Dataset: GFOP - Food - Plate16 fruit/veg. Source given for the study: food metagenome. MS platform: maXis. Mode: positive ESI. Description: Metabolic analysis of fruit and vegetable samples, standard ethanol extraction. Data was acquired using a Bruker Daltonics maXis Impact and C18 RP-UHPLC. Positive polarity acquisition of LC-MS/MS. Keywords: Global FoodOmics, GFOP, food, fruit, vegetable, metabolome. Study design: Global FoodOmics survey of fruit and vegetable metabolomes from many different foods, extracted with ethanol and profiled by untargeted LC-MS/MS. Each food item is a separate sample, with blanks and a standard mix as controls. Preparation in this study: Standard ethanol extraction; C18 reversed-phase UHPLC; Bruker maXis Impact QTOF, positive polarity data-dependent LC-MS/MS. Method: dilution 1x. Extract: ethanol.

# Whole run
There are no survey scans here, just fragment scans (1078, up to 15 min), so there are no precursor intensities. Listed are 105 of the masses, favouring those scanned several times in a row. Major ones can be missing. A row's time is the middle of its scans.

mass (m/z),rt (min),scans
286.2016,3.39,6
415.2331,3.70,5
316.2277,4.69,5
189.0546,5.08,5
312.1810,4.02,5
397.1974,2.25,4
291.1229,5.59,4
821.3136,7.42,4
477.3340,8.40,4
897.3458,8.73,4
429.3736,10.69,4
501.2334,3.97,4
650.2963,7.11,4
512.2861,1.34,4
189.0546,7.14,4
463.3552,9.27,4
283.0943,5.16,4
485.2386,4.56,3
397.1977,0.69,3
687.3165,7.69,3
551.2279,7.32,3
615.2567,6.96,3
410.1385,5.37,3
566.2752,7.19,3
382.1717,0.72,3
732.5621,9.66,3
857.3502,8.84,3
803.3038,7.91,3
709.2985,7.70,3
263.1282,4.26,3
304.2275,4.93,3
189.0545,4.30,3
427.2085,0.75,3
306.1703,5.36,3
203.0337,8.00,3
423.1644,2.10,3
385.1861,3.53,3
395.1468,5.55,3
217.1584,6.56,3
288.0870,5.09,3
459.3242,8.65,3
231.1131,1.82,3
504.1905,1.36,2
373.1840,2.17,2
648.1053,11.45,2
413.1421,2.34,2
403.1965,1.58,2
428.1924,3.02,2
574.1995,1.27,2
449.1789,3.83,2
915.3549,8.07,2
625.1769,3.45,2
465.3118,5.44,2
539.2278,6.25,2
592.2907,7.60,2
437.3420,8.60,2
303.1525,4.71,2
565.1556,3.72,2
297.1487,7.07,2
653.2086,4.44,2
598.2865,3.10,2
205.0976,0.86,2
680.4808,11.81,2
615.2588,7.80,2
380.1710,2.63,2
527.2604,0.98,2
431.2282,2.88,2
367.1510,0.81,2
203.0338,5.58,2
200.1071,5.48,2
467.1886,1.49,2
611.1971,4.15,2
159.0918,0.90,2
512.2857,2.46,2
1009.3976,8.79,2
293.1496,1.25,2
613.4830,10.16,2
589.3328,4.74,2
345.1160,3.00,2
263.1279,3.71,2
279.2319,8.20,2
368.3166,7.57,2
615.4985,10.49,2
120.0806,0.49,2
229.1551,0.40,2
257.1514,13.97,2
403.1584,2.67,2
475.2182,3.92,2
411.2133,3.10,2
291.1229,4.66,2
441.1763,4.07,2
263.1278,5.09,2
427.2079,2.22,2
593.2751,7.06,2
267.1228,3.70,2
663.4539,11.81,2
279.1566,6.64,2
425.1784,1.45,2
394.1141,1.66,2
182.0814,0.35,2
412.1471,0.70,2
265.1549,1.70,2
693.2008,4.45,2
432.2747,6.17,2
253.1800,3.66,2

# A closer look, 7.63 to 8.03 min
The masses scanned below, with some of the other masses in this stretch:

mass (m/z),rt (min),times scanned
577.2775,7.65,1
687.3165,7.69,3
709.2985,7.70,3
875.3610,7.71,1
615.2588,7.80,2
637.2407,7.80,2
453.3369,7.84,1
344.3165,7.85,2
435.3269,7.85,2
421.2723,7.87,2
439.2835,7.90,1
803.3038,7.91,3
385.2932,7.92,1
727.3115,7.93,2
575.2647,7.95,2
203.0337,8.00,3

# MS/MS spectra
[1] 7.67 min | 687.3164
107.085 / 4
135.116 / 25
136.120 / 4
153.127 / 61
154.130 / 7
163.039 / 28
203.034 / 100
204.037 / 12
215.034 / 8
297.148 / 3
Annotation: Best ion formula, uncertain: C40H47O10+.
Peak formulas, by exact mass: 107.085 C8H11+; 135.116 C10H15+; 153.127 C10H17O+; 163.039 C9H7O3+; 203.034 C11H7O4+; 215.034 C12H7O4+

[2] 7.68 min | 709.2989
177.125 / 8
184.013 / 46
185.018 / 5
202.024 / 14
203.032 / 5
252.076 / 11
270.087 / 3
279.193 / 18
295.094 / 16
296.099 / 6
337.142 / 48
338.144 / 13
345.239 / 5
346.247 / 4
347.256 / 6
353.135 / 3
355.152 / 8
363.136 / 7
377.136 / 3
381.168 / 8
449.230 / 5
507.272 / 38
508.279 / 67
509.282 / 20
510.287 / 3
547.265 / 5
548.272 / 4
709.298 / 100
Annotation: Best ion formula, uncertain: C40H46NaO10+. This scan alone may not settle the call.
Peak formulas, by exact mass: 177.125 C10H18NaO+; 184.013 C9H5NaO3+•; 202.024 C9H7NaO4+•; 252.076 C14H13NaO3+•; 279.193 C15H28NaO3+; 295.094 C16H16NaO4+; 345.239 C20H34NaO3+; 353.135 C19H22NaO5+; 377.136 C21H22NaO5+; 381.168 C23H25O5+; 547.265 C31H40NaO7+ (loss of C9H6O3); 709.298 C40H46NaO10+ (precursor)

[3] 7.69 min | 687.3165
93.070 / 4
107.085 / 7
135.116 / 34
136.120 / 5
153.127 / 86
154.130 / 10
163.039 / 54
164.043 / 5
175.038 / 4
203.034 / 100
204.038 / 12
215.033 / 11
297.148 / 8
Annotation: Best ion formula, uncertain: C40H47O10+.
Peak formulas, by exact mass: 107.085 C8H11+; 135.116 C10H15+; 153.127 C10H17O+; 163.039 C9H7O3+; 203.034 C11H7O4+; 215.033 C12H7O4+; 297.148 C19H21O3+

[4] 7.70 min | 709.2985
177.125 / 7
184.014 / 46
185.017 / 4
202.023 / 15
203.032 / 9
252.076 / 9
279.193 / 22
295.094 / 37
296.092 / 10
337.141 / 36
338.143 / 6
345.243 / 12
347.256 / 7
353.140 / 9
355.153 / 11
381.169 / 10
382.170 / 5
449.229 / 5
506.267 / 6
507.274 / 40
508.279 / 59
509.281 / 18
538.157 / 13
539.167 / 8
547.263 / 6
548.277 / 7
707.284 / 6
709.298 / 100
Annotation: Ion C40H46NaO10+, likely [M+Na]+ of C40H46O10; structure open. This scan alone may not settle the call.
Peak formulas, by exact mass: 177.125 C10H18NaO+; 184.014 C9H5NaO3+•; 202.023 C9H7NaO4+•; 203.032 C9H8NaO4+; 252.076 C14H13NaO3+•; 279.193 C15H28NaO3+; 295.094 C16H16NaO4+; 337.141 C19H22NaO4+; 345.243 C22H33O3+; 347.256 C20H36NaO3+; 353.140 C12H26NaO10+; 381.169 C23H25O5+; 449.229 C26H34NaO5+; 507.274 C31H39O6+; 538.157 C30H27NaO8+•; 547.263 C31H40NaO7+ (loss of C9H6O3); 548.277 C33H40O7+•; 709.298 C40H46NaO10+ (precursor)

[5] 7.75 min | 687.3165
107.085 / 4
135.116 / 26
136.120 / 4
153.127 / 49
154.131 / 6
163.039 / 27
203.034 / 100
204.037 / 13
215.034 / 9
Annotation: Comes out with scan 4, and together they fit one molecule, C40H46O10, as [M+Na]+ there and [M+H]+ here. So this ion is probably C40H47O10+.
Peak formulas, by exact mass: 107.085 C8H11+; 135.116 C10H15+; 153.127 C10H17O+; 163.039 C9H7O3+; 203.034 C11H7O4+; 215.034 C12H7O4+

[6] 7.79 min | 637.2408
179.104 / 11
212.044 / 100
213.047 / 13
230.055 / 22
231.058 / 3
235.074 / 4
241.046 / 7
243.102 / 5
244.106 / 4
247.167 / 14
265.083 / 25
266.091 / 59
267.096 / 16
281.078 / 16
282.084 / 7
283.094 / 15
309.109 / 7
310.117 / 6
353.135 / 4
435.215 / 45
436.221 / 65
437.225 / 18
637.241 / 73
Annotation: Best ion formula, uncertain: C36H38NaO9+.
Peak formulas, by exact mass: 179.104 C9H16NaO2+; 212.044 C11H9NaO3+•; 230.055 C11H11NaO4+•; 241.046 C12H10NaO4+; 243.102 C15H15O3+; 247.167 C14H24NaO2+; 265.083 C15H14NaO3+; 266.091 C15H15NaO3+•; 281.078 C15H14NaO4+; 283.094 C15H16NaO4+; 309.109 C17H18NaO4+; 353.135 C19H22NaO5+; 637.241 C36H38NaO9+ (precursor)

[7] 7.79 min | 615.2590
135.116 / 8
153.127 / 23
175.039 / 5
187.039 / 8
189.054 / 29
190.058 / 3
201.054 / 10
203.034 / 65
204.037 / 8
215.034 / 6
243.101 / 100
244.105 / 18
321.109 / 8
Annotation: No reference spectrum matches. No formula scored well. Low-mass fragments fit 153.127 C10H17O+, 135.116 C10H15+.

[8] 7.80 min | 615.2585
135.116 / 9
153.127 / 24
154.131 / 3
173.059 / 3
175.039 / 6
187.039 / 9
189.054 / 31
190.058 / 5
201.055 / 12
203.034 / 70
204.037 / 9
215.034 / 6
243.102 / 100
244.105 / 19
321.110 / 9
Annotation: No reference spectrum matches. No formula scored well. Low-mass fragments fit 153.127 C10H17O+, 135.116 C10H15+.

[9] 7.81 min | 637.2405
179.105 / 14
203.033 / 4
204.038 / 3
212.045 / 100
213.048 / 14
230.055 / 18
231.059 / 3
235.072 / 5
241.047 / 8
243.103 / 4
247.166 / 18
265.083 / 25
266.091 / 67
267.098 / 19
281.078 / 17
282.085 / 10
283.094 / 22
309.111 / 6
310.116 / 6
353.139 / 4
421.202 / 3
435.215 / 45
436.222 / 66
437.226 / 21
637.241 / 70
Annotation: Best ion formula, uncertain: C36H38NaO9+.
Peak formulas, by exact mass: 179.105 C9H16NaO2+; 203.033 C11H7O4+; 212.045 C11H9NaO3+•; 230.055 C11H11NaO4+•; 235.072 C14H12NaO2+; 241.047 C12H10NaO4+; 247.166 C14H24NaO2+; 265.083 C15H14NaO3+; 266.091 C15H15NaO3+•; 281.078 C15H14NaO4+; 283.094 C15H16NaO4+; 309.111 C19H17O4+; 637.241 C36H38NaO9+ (precursor)

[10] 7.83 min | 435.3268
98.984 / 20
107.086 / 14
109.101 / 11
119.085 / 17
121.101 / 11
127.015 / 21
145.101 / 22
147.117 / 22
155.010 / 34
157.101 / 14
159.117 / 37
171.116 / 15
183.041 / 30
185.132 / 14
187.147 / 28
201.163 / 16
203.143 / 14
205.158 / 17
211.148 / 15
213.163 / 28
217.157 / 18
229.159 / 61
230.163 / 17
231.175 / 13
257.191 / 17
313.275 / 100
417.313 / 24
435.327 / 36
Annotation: Best ion formula, uncertain: C30H43O2+. Another ion of the same compound would help confirm this.
Peak formulas, by exact mass: 107.086 C8H11+; 109.101 C8H13+; 119.085 C9H11+; 121.101 C9H13+; 145.101 C11H13+; 147.117 C11H15+; 157.101 C12H13+; 159.117 C12H15+; 171.116 C13H15+; 185.132 C14H17+; 187.147 C14H19+; 201.163 C15H21+; 203.143 C14H19O+; 205.158 C14H21O+; 211.148 C16H19+; 213.163 C16H21+; 217.157 C15H21O+; 229.159 C16H21O+; 417.313 C30H41O+ (loss of H2O); 435.327 C30H43O2+ (precursor)

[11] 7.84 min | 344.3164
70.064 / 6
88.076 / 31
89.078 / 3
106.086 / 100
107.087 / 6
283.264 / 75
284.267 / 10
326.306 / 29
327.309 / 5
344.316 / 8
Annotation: [M+H]+ of C20H41NO3; probably N,N-bis(2-hydroxyethyl)hexadecanamide, CCCCCCCCCCCCCCCC(=O)N(CCO)CCO or a near isomer. Class: Fatty Acyls.
Peak formulas, by exact mass: 70.064 C4H8N+; 88.076 C4H10NO+; 106.086 C4H12NO2+; 283.264 C18H35O2+ (loss of C2H7NO); 326.306 C20H40NO2+ (loss of H2O); 344.316 C20H42NO3+ (precursor)

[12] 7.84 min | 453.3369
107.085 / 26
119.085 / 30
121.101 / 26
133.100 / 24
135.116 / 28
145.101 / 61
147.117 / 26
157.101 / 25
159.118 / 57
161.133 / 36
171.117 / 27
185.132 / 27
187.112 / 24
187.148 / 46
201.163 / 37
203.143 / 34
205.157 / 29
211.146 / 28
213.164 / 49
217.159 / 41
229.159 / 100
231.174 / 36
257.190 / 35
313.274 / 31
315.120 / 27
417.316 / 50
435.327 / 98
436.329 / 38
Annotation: Ion formula C30H45O3+; adduct and structure open.
Peak formulas, by exact mass: 107.085 C8H11+; 119.085 C9H11+; 121.101 C9H13+; 135.116 C10H15+; 145.101 C11H13+; 147.117 C11H15+; 157.101 C12H13+; 161.133 C12H17+; 171.117 C13H15+; 185.132 C14H17+; 187.112 C13H15O+; 187.148 C14H19+; 201.163 C15H21+; 203.143 C14H19O+; 213.164 C16H21+; 217.159 C15H21O+; 229.159 C16H21O+; 231.174 C16H23O+; 257.190 C18H25O+ (loss of C12H20O2); 313.274 C19H37O3+ (loss of C11H8); 417.316 C30H41O+ (loss of 2 H2O); 435.327 C30H43O2+ (loss of H2O)

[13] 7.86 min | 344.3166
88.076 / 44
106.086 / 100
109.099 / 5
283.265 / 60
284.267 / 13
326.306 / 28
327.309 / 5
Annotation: [M+H]+ of C20H41NO3; probably N,N-bis(2-hydroxyethyl)hexadecanamide, CCCCCCCCCCCCCCCC(=O)N(CCO)CCO or a near isomer.
Peak formulas, by exact mass: 88.076 C4H10NO+; 106.086 C4H12NO2+; 326.306 C20H40NO2+ (loss of H2O)

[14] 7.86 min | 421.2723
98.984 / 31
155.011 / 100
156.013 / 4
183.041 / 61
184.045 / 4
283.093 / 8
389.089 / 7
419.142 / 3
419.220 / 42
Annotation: Best ion formula, uncertain: C21H42O6P+. Another ion of the same compound would help confirm this.
Peak formulas, by exact mass: 98.984 H4O4P+; 155.011 C3H8O5P+; 183.041 C5H12O5P+

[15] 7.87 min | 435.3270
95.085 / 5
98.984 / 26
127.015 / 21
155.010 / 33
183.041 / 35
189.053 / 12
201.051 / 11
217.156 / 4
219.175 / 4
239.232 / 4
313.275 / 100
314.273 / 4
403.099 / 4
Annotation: Best ion formula, uncertain: C30H43O2+. Another ion of the same compound would help confirm this. Much of the strong signal is not assigned to this ion.

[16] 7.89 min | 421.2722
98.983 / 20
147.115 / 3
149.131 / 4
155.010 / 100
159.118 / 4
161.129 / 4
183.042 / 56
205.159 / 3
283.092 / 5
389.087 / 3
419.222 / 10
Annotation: Ion formula C21H42O6P+; adduct and structure open. Another ion of the same compound would help confirm this.
Peak formulas, by exact mass: 155.010 C3H8O5P+; 183.042 C5H12O5P+

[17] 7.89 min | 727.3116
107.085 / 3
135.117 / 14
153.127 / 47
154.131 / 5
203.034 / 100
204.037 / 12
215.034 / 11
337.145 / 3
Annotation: Ion formula C42H47O11+; adduct and structure open. Class: Coumarins and derivatives.
Peak formulas, by exact mass: 135.117 C10H15+; 153.127 C10H17O+; 203.034 C11H7O4+; 215.034 C12H7O4+

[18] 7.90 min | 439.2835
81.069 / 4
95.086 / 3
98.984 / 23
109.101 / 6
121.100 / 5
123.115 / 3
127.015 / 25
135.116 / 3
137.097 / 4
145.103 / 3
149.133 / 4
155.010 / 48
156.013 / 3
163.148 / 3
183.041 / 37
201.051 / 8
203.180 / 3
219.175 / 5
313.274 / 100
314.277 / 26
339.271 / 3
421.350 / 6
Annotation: [M+H]+ of C21H43O7P; a weak lead is CCCCCCCCCCCCCCCC(=O)OCC(O)COP(=O)(O)OCC or something close to it. Class: Glycerophospholipids.
Peak formulas, by exact mass: 98.984 H4O4P+; 109.101 C8H13+; 121.100 C9H13+; 127.015 C2H8O4P+; 155.010 C3H8O5P+; 183.041 C5H12O5P+; 313.274 C19H37O3+ (loss of C2H7O4P)

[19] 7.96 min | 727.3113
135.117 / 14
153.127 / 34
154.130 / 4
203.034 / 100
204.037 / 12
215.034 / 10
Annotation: Ion formula C42H47O11+; adduct and structure open. Class: Coumarins and derivatives.
Peak formulas, by exact mass: 135.117 C10H15+; 153.127 C10H17O+; 203.034 C11H7O4+; 215.034 C12H7O4+

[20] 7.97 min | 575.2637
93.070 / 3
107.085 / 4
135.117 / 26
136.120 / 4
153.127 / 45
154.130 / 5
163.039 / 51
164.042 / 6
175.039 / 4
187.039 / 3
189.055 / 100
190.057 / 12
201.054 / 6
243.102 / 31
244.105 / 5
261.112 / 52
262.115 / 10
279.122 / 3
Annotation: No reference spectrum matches. No formula scored well. Low-mass fragments fit 153.127 C10H17O+, 135.117 C10H15+.

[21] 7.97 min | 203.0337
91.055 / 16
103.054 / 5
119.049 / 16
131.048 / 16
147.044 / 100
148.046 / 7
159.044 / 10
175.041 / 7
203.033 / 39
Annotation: Ion formula C11H7O4+; adduct and structure open.
Peak formulas, by exact mass: 103.054 C8H7+ (loss of C3O4); 119.049 C8H7O+ (loss of C3O3); 131.048 C9H7O+ (loss of C2O3); 147.044 C9H7O2+ (loss of C2O2); 159.044 C10H7O2+ (loss of CO2); 203.033 C11H7O4+ (precursor)

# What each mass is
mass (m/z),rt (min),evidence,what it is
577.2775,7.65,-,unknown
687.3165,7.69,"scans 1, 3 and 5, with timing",probably [M+H]+ of the molecule that gives 709.2985 (C40H46O10)
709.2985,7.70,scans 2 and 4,probably C40H46O10 [M+Na]+
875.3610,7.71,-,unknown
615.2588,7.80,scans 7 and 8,unknown
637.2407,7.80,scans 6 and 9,tentatively C36H38NaO9+
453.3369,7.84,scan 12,C30H45O3+
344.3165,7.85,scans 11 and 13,"likely N,N-bis(2-hydroxyethyl)hexadecanamide or an isomer, C20H41NO3 [M+H]+, usually a lab contaminant"
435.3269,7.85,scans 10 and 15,tentatively C30H43O2+
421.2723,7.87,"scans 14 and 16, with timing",probably [M+H-H2O]+ of the molecule that gives 439.2835 (tentatively CCCCCCCCCCCCCCCC(=O)OCC(O)COP(=O)(O)OCC or an isomer)
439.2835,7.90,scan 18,"tentatively CCCCCCCCCCCCCCCC(=O)OCC(O)COP(=O)(O)OCC or an isomer, C21H43O7P [M+H]+"
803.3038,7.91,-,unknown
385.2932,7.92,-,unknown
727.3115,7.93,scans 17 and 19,C42H47O11+
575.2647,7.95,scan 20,unknown
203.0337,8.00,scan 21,C11H7O4+

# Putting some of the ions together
- At 7.70 min, 2 masses probably come from one molecule, C40H46O10: 709.2985 [M+Na]+ and 687.3165 [M+H]+.
- At 7.90 min, 2 masses probably come from one molecule, tentatively CCCCCCCCCCCCCCCC(=O)OCC(O)COP(=O)(O)OCC or an isomer (C21H43O7P): 439.2835 [M+H]+ and 421.2723 [M+H-H2O]+.